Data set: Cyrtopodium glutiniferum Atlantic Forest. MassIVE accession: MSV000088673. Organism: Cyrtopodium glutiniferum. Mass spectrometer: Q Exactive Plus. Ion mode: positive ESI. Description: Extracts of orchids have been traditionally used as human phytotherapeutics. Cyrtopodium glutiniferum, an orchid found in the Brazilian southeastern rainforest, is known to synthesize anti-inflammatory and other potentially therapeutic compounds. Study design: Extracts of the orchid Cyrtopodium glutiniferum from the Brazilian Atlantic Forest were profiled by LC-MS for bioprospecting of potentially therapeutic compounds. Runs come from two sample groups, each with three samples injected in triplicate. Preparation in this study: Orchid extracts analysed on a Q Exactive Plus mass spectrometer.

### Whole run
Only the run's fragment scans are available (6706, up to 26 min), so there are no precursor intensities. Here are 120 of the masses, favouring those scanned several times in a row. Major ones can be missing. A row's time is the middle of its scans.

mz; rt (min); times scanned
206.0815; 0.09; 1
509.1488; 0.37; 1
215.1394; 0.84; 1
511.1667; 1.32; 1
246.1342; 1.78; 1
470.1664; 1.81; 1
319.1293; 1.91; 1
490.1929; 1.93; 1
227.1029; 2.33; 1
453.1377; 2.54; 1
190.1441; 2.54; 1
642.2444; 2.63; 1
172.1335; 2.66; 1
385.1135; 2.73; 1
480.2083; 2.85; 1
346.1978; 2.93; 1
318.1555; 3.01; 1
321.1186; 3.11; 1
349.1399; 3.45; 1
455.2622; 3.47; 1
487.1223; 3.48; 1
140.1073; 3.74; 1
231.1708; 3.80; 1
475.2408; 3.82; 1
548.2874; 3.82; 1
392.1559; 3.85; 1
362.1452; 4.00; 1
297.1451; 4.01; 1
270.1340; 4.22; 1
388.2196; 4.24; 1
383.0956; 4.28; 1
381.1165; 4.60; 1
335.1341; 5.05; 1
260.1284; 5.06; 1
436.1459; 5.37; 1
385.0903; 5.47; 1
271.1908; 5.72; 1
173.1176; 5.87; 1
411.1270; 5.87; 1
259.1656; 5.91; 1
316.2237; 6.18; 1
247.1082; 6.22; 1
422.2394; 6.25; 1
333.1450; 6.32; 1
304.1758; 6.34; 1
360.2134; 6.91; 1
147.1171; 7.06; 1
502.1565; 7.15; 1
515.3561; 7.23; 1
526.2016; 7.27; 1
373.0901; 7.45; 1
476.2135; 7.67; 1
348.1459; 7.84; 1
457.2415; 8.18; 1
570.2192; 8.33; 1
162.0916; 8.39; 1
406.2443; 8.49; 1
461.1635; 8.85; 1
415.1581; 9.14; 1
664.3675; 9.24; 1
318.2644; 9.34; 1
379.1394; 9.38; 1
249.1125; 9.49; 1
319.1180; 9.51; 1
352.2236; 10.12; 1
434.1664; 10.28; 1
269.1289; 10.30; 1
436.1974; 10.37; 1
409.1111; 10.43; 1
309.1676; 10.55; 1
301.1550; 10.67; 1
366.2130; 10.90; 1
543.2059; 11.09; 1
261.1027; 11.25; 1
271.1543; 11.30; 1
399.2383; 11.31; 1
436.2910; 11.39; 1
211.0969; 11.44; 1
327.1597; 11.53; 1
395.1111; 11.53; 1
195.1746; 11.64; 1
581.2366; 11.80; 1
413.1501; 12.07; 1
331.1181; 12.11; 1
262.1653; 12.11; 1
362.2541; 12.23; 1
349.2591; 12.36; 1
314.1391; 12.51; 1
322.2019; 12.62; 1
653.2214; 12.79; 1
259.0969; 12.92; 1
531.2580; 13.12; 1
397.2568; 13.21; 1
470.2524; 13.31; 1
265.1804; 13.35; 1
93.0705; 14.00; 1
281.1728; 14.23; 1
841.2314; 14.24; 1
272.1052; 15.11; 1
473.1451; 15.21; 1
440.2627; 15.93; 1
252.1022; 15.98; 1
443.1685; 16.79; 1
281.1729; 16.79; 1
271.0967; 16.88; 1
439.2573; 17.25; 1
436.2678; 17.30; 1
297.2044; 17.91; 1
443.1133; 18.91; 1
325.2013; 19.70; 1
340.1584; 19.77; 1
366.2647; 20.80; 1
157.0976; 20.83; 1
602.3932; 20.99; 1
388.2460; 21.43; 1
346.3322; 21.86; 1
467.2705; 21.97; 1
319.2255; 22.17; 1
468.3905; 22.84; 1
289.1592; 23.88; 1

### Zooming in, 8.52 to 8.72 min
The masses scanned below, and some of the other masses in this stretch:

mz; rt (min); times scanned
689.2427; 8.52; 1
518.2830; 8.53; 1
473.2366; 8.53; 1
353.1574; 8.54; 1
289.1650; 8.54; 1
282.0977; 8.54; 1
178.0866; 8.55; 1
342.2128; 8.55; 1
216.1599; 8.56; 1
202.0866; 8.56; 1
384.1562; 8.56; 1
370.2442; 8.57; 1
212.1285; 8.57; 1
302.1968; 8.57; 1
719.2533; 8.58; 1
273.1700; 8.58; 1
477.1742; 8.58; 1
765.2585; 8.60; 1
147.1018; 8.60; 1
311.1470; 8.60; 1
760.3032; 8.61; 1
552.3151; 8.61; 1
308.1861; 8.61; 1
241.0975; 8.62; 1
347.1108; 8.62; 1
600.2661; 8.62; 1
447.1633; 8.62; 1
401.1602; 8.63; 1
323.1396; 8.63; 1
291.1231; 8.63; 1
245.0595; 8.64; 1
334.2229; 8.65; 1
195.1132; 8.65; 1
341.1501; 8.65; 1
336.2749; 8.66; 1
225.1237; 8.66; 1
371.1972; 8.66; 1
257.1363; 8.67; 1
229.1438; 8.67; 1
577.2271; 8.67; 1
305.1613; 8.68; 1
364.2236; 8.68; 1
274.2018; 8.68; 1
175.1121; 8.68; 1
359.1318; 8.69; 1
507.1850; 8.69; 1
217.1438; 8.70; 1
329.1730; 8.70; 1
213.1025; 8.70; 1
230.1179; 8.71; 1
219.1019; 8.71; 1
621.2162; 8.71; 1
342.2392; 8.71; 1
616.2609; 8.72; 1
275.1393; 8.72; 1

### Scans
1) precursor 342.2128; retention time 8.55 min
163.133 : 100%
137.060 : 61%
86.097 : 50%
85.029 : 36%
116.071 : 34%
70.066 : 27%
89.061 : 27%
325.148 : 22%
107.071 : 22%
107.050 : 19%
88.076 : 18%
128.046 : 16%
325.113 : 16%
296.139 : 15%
Composition C14H32NO8+; not identified further. Class: Organooxygen compounds.
Peak assignments: 85.029 C4H5O2+; 89.061 C4H9O2+; 107.050 C7H7O+; 107.071 C4H11O3+; 137.060 C8H9O2+; 163.133 C8H19O3+ (C6H13NO5 lost)

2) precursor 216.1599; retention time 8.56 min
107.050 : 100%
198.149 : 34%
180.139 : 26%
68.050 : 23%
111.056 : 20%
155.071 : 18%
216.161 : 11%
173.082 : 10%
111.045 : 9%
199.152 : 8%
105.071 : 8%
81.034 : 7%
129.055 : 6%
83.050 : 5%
Ion C11H22NO3+, likely [M+H]+ of C11H21NO3; structure open.
Peak assignments: 68.050 C4H6N+ (C7H16O3 lost); 81.034 C5H5O+; 83.050 C5H7O+ (C6H15NO2 lost); 105.071 C8H9+; 107.050 C7H7O+; 111.045 C6H7O2+; 129.055 C6H9O3+ (C5H13N lost); 180.139 C11H18NO+ (2 H2O lost); 198.149 C11H20NO2+ (H2O lost); 216.161 C11H22NO3+ (precursor)

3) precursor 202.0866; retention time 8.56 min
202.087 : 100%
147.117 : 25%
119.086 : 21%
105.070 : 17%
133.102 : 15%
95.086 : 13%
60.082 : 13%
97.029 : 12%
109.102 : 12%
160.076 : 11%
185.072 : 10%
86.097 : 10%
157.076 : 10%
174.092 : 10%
Best ion formula, uncertain: C12H12NO2+. This scan alone may not settle the call.

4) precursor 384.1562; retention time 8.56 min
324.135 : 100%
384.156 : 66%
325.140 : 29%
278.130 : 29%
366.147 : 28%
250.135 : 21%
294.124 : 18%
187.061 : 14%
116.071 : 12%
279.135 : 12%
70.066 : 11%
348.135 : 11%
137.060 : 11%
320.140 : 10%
Best ion formula, uncertain: C20H22N3O5+.
Peak assignments: 70.066 C4H8N+; 116.071 C5H10NO2+; 137.060 C8H9O2+; 187.061 C8H11O5+ (C12H11N3 lost); 250.135 C16H16N3+ (C4H6O5 lost); 278.130 C17H16N3O+ (C3H6O4 lost); 294.124 C17H16N3O2+ (C3H6O3 lost); 320.140 C19H18N3O2+ (CH2O2 + H2O lost); 324.135 C18H18N3O3+ (C2H4O2 lost); 348.135 C20H18N3O3+ (2 H2O lost); 366.147 C20H20N3O4+ (H2O lost); 384.156 C20H22N3O5+ (precursor)

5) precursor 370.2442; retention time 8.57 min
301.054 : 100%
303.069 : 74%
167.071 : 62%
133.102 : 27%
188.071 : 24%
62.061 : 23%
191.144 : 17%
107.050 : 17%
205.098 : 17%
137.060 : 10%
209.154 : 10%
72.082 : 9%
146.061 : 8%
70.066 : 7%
By mass alone: 133.102 C10H13+, 107.050 C7H7O+, 72.082 C4H10N+, 70.066 C4H8N+, 62.061 C2H8NO+. No confident formula. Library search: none.

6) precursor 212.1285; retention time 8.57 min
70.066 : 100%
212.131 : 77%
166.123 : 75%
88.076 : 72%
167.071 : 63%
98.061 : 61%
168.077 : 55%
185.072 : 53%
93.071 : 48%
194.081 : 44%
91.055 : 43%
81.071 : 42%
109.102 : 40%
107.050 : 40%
Composition C11H18NO3+; not identified further.
Peak assignments: 70.066 C4H8N+ (C7H10O3 lost); 81.071 C6H9+ (C5H9NO3 lost); 88.076 C4H10NO+ (C7H8O2 lost); 91.055 C7H7+ (C4H11NO3 lost); 93.071 C7H9+ (C4H9NO3 lost); 98.061 C5H8NO+ (C6H10O2 lost); 107.050 C7H7O+ (C4H11NO2 lost); 109.102 C8H13+ (C3H5NO3 lost); 166.123 C10H16NO+ (CH2O2 lost); 167.071 C9H11O3+ (C2H7N lost); 212.131 C11H18NO3+ (precursor)

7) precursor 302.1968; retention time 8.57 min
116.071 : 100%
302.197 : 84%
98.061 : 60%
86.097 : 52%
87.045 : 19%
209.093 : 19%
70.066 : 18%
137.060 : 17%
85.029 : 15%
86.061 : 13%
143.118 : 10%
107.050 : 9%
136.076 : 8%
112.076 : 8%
Ion C15H28NO5+, likely [M+H]+ of C15H27NO5; structure open.
Peak assignments: 70.066 C4H8N+; 85.029 C4H5O2+; 86.061 C4H8NO+; 86.097 C5H12N+; 87.045 C4H7O2+; 98.061 C5H8NO+; 107.050 C7H7O+; 112.076 C6H10NO+ (C9H18O4 lost); 116.071 C5H10NO2+ (C10H18O3 lost); 136.076 C8H10NO+; 137.060 C8H9O2+; 302.197 C15H28NO5+ (precursor)

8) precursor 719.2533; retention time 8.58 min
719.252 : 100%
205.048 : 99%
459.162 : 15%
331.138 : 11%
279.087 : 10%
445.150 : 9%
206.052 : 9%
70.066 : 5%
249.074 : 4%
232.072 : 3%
Ion C33H44NaO16+, likely [M+Na]+ of C33H44O16; structure open.
Peak assignments: 205.048 C9H10NaO4+; 249.074 C11H14NaO5+; 331.138 C13H24NaO8+; 445.150 C21H26NaO9+; 719.252 C33H44NaO16+ (precursor)
Chance of each structure for C33H44O16 [M+Na]+: COc1cc(C(O)C(CO)Oc2c(OC)cc(C(O)C(CO)Oc3c(OC)cc(C(O)C(O)CO)cc3OC)cc2OC)cc(OC)c1O (in silico) 21%; something else 79%

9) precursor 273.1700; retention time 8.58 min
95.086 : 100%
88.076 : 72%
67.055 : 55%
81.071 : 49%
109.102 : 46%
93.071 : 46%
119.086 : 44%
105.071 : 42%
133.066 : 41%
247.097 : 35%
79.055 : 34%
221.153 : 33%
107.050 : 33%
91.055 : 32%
By mass alone: 109.102 C8H13+, 95.086 C7H11+, 93.071 C7H9+, 88.076 C4H10NO+, 81.071 C6H9+, 79.055 C6H7+. No confident formula. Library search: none.

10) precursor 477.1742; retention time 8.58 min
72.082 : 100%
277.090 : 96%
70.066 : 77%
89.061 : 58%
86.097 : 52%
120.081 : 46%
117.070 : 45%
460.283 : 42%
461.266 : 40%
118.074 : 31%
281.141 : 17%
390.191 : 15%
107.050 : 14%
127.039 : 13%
By mass alone: 127.039 C6H7O3+, 120.081 C8H10N+, 117.070 C9H9+, 107.050 C7H7O+, 89.061 C4H9O2+, 86.097 C5H12N+, 72.082 C4H10N+, 70.066 C4H8N+. Often a marker: 120.081 (phenylalanine immonium), 89.061 (polyethylene glycol unit), 86.097 (leucine or isoleucine immonium); isomers are possible. No confident formula. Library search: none.

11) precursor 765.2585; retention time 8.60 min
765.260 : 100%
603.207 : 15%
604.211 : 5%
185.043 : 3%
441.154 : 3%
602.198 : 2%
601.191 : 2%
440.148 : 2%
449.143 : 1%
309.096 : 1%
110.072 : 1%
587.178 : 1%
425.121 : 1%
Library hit: Eleutheroside E; C34H46O18; [M+Na]+; COc1cc(C2OCC3C(c4cc(OC)c(OC5OC(CO)C(O)C(O)C5O)c(OC)c4)OCC23)cc(OC)c1OC1OC(CO)C(O)C(O)C1O. Stereochemistry is not determined. Class: Lignan glycosides.
Peak assignments: 185.043 C6H10NaO5+; 440.148 C22H25NaO8+•; 441.154 C22H26NaO8+; 449.143 C20H26NaO10+; 601.191 C28H34NaO13+ (C6H12O5 lost); 603.207 C28H36NaO13+ (C6H10O5 lost); 765.260 C34H46NaO18+ (precursor)

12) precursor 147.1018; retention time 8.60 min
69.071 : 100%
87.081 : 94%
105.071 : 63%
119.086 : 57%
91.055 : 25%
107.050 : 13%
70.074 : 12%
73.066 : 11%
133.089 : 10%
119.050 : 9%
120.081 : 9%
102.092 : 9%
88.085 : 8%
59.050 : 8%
Ion C7H15O3+, likely [M+H]+ of C7H14O3; structure open.
Peak assignments: 59.050 C3H7O+ (C4H8O2 lost); 69.071 C5H9+ (C2H6O3 lost); 73.066 C4H9O+ (C3H6O2 lost); 87.081 C5H11O+ (C2H4O2 lost)

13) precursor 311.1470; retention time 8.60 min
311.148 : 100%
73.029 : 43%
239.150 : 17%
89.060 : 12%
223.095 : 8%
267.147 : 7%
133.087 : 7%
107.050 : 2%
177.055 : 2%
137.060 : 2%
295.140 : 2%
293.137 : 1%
Best ion formula, uncertain: C14H24NaO6+.
Peak assignments: 73.029 C3H5O2+; 89.060 C4H9O2+; 107.050 C7H7O+; 133.087 C6H13O3+ (C8H11NaO3 lost); 137.060 C8H9O2+; 223.095 C10H16NaO4+ (C4H8O2 lost); 239.150 C10H23O6+ (C4HNa lost); 311.148 C14H24NaO6+ (precursor)

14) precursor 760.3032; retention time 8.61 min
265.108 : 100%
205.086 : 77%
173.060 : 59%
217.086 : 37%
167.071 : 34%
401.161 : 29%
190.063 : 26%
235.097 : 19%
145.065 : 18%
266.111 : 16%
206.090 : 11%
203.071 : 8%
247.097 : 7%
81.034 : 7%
Appears at about the same time as scan 11, and the two masses fit one molecule, C34H46O18, as [M+Na]+ there and [M+NH4]+ here. Putatively Eleutheroside E (C34H46O18, [M+NH4]+): COc1cc(C2OCC3C(c4cc(OC)c(OC5OC(CO)C(O)C(O)C5O)c(OC)c4)OCC23)cc(OC)c1OC1OC(CO)C(O)C(O)C1O Isomers are not excluded. (Lignans, neolignans and related compounds / Lignan glycosides).
Peak assignments: 81.034 C5H5O+; 145.065 C10H9O+; 167.071 C9H11O3+; 173.060 C11H9O2+; 190.063 C11H10O3+•; 203.071 C12H11O3+; 205.086 C12H13O3+; 217.086 C13H13O3+; 235.097 C13H15O4+; 247.097 C14H15O4+; 265.108 C14H17O5+; 401.161 C22H25O7+

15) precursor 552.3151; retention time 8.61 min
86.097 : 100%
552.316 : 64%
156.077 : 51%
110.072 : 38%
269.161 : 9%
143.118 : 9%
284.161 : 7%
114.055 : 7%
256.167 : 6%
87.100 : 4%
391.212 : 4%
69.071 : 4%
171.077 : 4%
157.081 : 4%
Ion C25H42N7O7+, likely [M+H]+ of C25H41N7O7; structure open. Class: Polypeptides.
Peak assignments: 86.097 C5H12N+; 110.072 C5H8N3+; 114.055 C5H8NO2+; 143.118 C7H15N2O+; 156.077 C6H10N3O2+; 256.167 C12H22N3O3+; 552.316 C25H42N7O7+ (precursor)

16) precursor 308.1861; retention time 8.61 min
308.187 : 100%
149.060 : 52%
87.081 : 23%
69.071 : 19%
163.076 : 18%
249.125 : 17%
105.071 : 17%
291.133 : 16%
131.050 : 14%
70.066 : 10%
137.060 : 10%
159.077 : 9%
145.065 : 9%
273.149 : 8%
Composition C17H26NO4+; not identified further.
Peak assignments: 69.071 C5H9+; 70.066 C4H8N+; 87.081 C5H11O+; 105.071 C8H9+; 131.050 C9H7O+ (C8H19NO3 lost); 137.060 C8H9O2+ (C9H17NO2 lost); 145.065 C10H9O+ (C7H17NO3 lost); 149.060 C9H9O2+ (C8H17NO2 lost); 163.076 C10H11O2+ (C7H15NO2 lost); 273.149 C17H21O3+ (H2O + NH3 lost); 308.187 C17H26NO4+ (precursor)
Chance of each structure for C17H25NO4 [M+H]+: O=C(O)CCCCCCCC1NCCc2cc(O)c(O)cc21 29%; something else 71%

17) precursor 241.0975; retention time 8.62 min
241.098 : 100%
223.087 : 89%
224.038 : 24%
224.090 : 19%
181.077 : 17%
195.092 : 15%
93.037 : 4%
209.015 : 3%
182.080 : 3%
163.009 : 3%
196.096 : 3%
Tentatively O=C(O)CCc1nccc2c1[nH]c1ccccc12 (C14H12N2O2, [M+H]+). Class: Harmala alkaloids.
Peak assignments: 181.077 C12H9N2+ (C2H4O2 lost); 195.092 C13H11N2+ (CH2O2 lost); 223.087 C14H11N2O+ (H2O lost); 241.098 C14H13N2O2+ (precursor)
Chance of each structure for C14H12N2O2 [M+H]+: O=C(O)CCc1nccc2c1[nH]c1ccccc12 51%; 1-[3-(hydroxymethyl)-9H-pyrido[3,4-b]indol-1-yl]ethanone, CC(=O)c1nc(CO)cc2c1[nH]c1ccccc12 8%; 3-(5H-pyrido[4,3-b]indol-6-yl)propanoic acid, O=C(O)CCc1cccc2c1[nH]c1ccncc12 3%; something else 38%

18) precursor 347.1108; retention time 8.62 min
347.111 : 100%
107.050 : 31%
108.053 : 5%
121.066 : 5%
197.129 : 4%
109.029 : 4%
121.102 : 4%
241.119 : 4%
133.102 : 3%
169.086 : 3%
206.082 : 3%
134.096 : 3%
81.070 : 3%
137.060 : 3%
Best ion formula, uncertain: C16H20NaO7+. This scan alone may not settle the call.
Peak assignments: 81.070 C6H9+; 107.050 C7H7O+; 109.029 C6H5O2+; 121.066 C8H9O+; 121.102 C9H13+; 133.102 C10H13+; 137.060 C8H9O2+; 347.111 C16H20NaO7+ (precursor)

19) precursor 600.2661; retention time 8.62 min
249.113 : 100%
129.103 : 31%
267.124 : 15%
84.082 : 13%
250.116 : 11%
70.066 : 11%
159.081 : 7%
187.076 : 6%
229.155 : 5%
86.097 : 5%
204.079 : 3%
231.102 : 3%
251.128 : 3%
Ion C28H42NO13+, likely [M+NH4]+ of C28H38O13; structure open.
Peak assignments: 159.081 C11H11O+; 187.076 C12H11O2+; 249.113 C14H17O4+; 267.124 C14H19O5+

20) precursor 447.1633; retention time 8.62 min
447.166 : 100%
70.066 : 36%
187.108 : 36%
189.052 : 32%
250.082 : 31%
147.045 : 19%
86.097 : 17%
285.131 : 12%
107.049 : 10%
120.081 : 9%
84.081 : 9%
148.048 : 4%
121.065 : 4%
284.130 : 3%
By mass alone: 120.081 C8H10N+, 107.049 C7H7O+, 86.097 C5H12N+, 84.081 C5H10N+, 70.066 C4H8N+. Often a marker: 120.081 (phenylalanine immonium), 86.097 (leucine or isoleucine immonium), 84.081 (lysine or pipecolate immonium); isomers are possible. No confident formula. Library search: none.

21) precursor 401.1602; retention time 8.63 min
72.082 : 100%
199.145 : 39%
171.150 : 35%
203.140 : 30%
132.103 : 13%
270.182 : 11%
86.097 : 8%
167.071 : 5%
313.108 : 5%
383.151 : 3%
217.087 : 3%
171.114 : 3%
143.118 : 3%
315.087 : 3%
Best ion formula, uncertain: C22H25O7+. This scan alone may not settle the call. Much of the strong signal is not assigned to this ion.

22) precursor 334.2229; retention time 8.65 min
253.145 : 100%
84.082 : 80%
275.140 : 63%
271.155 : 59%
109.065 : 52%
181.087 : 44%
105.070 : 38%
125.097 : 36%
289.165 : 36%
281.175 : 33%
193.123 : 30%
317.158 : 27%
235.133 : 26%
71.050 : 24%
Best ion formula, uncertain: C16H32NO6+.
Peak assignments: 71.050 C4H7O+; 105.070 C8H9+; 109.065 C7H9O+; 125.097 C8H13O+; 181.087 C10H13O3+; 253.145 C14H21O4+; 271.155 C14H23O5+

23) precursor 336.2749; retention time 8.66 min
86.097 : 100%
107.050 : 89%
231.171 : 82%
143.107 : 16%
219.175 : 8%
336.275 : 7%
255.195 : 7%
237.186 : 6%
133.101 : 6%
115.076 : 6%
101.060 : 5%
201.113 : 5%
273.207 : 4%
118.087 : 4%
By mass alone: 133.101 C10H13+, 115.076 C6H11O2+, 107.050 C7H7O+, 86.097 C5H12N+. Often a marker: 86.097 (leucine or isoleucine immonium); isomers are possible. No confident formula. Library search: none.

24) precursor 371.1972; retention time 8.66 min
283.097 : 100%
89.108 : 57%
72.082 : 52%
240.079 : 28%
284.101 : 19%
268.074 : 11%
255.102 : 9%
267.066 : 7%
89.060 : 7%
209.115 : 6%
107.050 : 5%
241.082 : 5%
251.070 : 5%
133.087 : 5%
Tentative formulas, best first: C21H27N2O4+ 0.76. The first would be C21H26N2O4 as [M+H]+. Under C21H27N2O4+: peaks explained: 283.097 C17H15O4+, 255.102 C16H15O3+, 107.050 C7H7O+, 89.108 C4H13N2+, 72.082 C4H10N+. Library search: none.

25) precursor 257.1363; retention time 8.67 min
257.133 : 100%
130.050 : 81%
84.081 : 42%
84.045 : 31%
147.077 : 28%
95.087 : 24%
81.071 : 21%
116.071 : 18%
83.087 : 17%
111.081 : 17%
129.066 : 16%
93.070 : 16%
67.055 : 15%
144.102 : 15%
By mass alone: 95.087 C7H11+, 93.070 C7H9+, 84.081 C5H10N+, 84.045 C4H6NO+, 81.071 C6H9+, 67.055 C5H7+. Often a marker: 84.081 (lysine or pipecolate immonium), 84.045 (glutamate or glutamine fragment); isomers are possible. No confident formula. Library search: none.

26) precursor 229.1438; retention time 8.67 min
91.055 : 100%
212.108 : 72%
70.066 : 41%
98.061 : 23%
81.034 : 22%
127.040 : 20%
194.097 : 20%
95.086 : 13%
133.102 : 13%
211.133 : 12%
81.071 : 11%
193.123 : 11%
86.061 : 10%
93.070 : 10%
Mass differences fit H2O to 211.133, 2 H2O to 193.123. By mass alone: 127.040 C6H7O3+, 95.086 C7H11+, 93.070 C7H9+, 81.071 C6H9+, 81.034 C5H5O+, 70.066 C4H8N+. Often a marker: 70.066 (proline immonium); isomers are possible. No confident formula. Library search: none.

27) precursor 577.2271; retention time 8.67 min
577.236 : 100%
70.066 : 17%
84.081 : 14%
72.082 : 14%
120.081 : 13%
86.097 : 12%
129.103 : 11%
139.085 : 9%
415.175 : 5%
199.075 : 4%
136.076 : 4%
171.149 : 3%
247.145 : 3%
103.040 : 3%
Mass differences fit C6H10O5 to 415.175. By mass alone: 129.103 C6H13N2O+, 120.081 C8H10N+, 86.097 C5H12N+, 84.081 C5H10N+, 72.082 C4H10N+, 70.066 C4H8N+. Often a marker: 120.081 (phenylalanine immonium), 86.097 (leucine or isoleucine immonium), 84.081 (lysine or pipecolate immonium); isomers are possible. No confident formula. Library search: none.

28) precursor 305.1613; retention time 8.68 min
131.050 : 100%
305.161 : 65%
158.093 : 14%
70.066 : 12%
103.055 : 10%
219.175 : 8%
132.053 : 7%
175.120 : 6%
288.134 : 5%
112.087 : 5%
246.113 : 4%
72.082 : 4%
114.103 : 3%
Tentatively N=C(N)NCCCC(NC(=O)C=Cc1ccccc1)C(=O)O (C15H20N4O3, [M+H]+). Class: Carboxylic acids and derivatives.
Peak assignments: 70.066 C4H8N+; 72.082 C4H10N+; 103.055 C8H7+; 112.087 C5H10N3+ (C10H11NO3 lost); 131.050 C9H7O+ (C6H14N4O2 lost); 158.093 C6H12N3O2+ (C9H9NO lost); 175.120 C6H15N4O2+ (C9H6O lost); 305.161 C15H21N4O3+ (precursor)
Chance of each structure for C15H20N4O3 [M+H]+: N=C(N)NCCCC(NC(=O)C=Cc1ccccc1)C(=O)O 64%; something else 36%

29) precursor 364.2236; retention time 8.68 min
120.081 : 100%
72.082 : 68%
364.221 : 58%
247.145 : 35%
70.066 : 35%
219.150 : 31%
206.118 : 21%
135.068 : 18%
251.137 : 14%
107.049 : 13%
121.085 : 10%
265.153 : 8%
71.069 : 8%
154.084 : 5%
Tentative formulas, best first: C19H30N3O4+ 0.59. The first would be C19H29N3O4 as [M+H]+. Under C19H30N3O4+: peaks explained: 247.145 C14H19N2O2+, 219.150 C13H19N2O+, 206.118 C12H16NO2+, 154.084 C3H12N3O4+, 120.081 C8H10N+, 107.049 C7H7O+, 72.082 C4H10N+, 70.066 C4H8N+. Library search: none. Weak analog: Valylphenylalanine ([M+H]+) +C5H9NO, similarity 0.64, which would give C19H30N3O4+.

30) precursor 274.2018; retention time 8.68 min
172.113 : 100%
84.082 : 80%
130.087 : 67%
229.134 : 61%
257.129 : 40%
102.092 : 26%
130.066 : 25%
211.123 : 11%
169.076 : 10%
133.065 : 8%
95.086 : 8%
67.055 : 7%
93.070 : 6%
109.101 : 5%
Composition C14H28NO4+; not identified further. This scan alone may not settle the call.
Peak assignments: 67.055 C5H7+; 93.070 C7H9+; 95.086 C7H11+ (C7H17NO4 lost); 109.101 C8H13+ (C6H15NO4 lost); 133.065 C9H9O+; 172.113 C12H14N+

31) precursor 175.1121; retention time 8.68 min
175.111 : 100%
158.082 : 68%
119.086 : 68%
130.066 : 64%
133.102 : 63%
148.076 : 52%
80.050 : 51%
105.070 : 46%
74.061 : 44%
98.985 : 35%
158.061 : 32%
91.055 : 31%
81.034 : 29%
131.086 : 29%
Mass differences fit C2H2O to 133.102. By mass alone: 133.102 C10H13+, 131.086 C10H11+, 130.066 C9H8N+, 119.086 C9H11+, 105.070 C8H9+, 91.055 C7H7+, 81.034 C5H5O+. Often a marker: 130.066 (indole methylene), 91.055 (benzyl or tropylium); isomers are possible. No confident formula. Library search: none.

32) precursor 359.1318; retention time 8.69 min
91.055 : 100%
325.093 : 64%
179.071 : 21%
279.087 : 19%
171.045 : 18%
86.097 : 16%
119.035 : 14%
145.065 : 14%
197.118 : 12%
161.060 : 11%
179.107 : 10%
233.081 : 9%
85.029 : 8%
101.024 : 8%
By mass alone: 145.065 C10H9O+, 119.035 C4H7O4+, 101.024 C4H5O3+, 91.055 C7H7+, 86.097 C5H12N+, 85.029 C4H5O2+. Often a marker: 91.055 (benzyl or tropylium), 86.097 (leucine or isoleucine immonium); isomers are possible. No confident formula. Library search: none.

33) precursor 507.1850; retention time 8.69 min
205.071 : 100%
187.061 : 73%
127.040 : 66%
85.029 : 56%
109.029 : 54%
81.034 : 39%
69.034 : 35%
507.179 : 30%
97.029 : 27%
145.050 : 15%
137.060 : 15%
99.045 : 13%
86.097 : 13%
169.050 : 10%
By mass alone: 145.050 C6H9O4+, 127.040 C6H7O3+, 109.029 C6H5O2+, 99.045 C5H7O2+, 97.029 C5H5O2+, 86.097 C5H12N+, 85.029 C4H5O2+, 81.034 C5H5O+, 69.034 C4H5O+. No confident formula. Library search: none.

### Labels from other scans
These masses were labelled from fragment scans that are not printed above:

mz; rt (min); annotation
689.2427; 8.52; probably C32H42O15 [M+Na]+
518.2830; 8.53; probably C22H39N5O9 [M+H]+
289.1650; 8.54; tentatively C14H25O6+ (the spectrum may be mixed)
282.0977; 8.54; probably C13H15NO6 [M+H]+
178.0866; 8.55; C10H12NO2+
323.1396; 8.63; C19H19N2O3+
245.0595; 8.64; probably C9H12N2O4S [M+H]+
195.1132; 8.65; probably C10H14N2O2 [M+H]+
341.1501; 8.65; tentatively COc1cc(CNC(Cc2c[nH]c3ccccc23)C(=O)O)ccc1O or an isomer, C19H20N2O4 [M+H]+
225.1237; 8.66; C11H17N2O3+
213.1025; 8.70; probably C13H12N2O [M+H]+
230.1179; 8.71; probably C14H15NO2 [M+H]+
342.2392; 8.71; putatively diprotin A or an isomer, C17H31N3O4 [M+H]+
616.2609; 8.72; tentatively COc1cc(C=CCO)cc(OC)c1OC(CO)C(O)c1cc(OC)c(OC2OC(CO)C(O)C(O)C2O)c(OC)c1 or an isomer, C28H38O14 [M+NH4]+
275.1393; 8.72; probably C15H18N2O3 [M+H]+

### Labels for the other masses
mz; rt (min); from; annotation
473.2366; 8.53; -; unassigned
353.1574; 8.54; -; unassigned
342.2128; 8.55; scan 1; C14H32NO8+
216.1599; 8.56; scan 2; probably C11H21NO3 [M+H]+
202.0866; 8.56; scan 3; tentatively C12H12NO2+
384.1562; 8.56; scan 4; tentatively C20H22N3O5+
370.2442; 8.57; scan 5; unassigned
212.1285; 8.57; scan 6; C11H18NO3+
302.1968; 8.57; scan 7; probably C15H27NO5 [M+H]+
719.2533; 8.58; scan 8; probably C33H44O16 [M+Na]+
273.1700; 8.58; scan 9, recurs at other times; unassigned (perhaps background, or a peak's tail)
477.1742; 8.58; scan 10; unassigned
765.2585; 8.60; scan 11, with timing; probably [M+Na]+ of the molecule that gives 760.3032 (putatively Eleutheroside E or an isomer)
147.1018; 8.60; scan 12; probably C7H14O3 [M+H]+
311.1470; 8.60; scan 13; tentatively C14H24NaO6+
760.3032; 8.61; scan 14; putatively Eleutheroside E or an isomer, C34H46O18 [M+NH4]+
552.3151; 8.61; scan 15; probably C25H41N7O7 [M+H]+
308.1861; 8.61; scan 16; C17H26NO4+
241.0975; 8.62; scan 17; tentatively O=C(O)CCc1nccc2c1[nH]c1ccccc12, C14H12N2O2 [M+H]+
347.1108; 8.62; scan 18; tentatively C16H20NaO7+
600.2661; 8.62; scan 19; probably C28H38O13 [M+NH4]+
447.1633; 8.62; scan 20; unassigned
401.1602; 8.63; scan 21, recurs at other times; tentatively C22H25O7+ (the spectrum may be mixed) (perhaps background, or a peak's tail)
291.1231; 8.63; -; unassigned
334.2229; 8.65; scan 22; tentatively C16H32NO6+
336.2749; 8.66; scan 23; unassigned
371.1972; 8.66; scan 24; unassigned
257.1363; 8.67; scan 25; unassigned
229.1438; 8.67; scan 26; unassigned
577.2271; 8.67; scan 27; unassigned
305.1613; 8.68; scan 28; tentatively N=C(N)NCCCC(NC(=O)C=Cc1ccccc1)C(=O)O, C15H20N4O3 [M+H]+
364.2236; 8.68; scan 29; unassigned
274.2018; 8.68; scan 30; probably C14H28NO4+
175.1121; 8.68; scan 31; unassigned
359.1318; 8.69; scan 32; unassigned
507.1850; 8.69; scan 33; unassigned
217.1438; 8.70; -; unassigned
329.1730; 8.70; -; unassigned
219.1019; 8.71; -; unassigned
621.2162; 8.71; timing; probably [M+Na]+ of the molecule that gives 616.2609 (C28H38O14)

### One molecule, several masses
- At 8.61 min, 2 masses probably come from one molecule, putatively Eleutheroside E or an isomer (C34H46O18): 760.3032 [M+NH4]+ and 765.2585 [M+Na]+.
- At 8.72 min, 2 masses probably come from one molecule, tentatively COc1cc(C=CCO)cc(OC)c1OC(CO)C(O)c1cc(OC)c(OC2OC(CO)C(O)C(O)C2O)c(OC)c1 or an isomer (C28H38O14): 616.2609 [M+NH4]+ and 621.2162 [M+Na]+.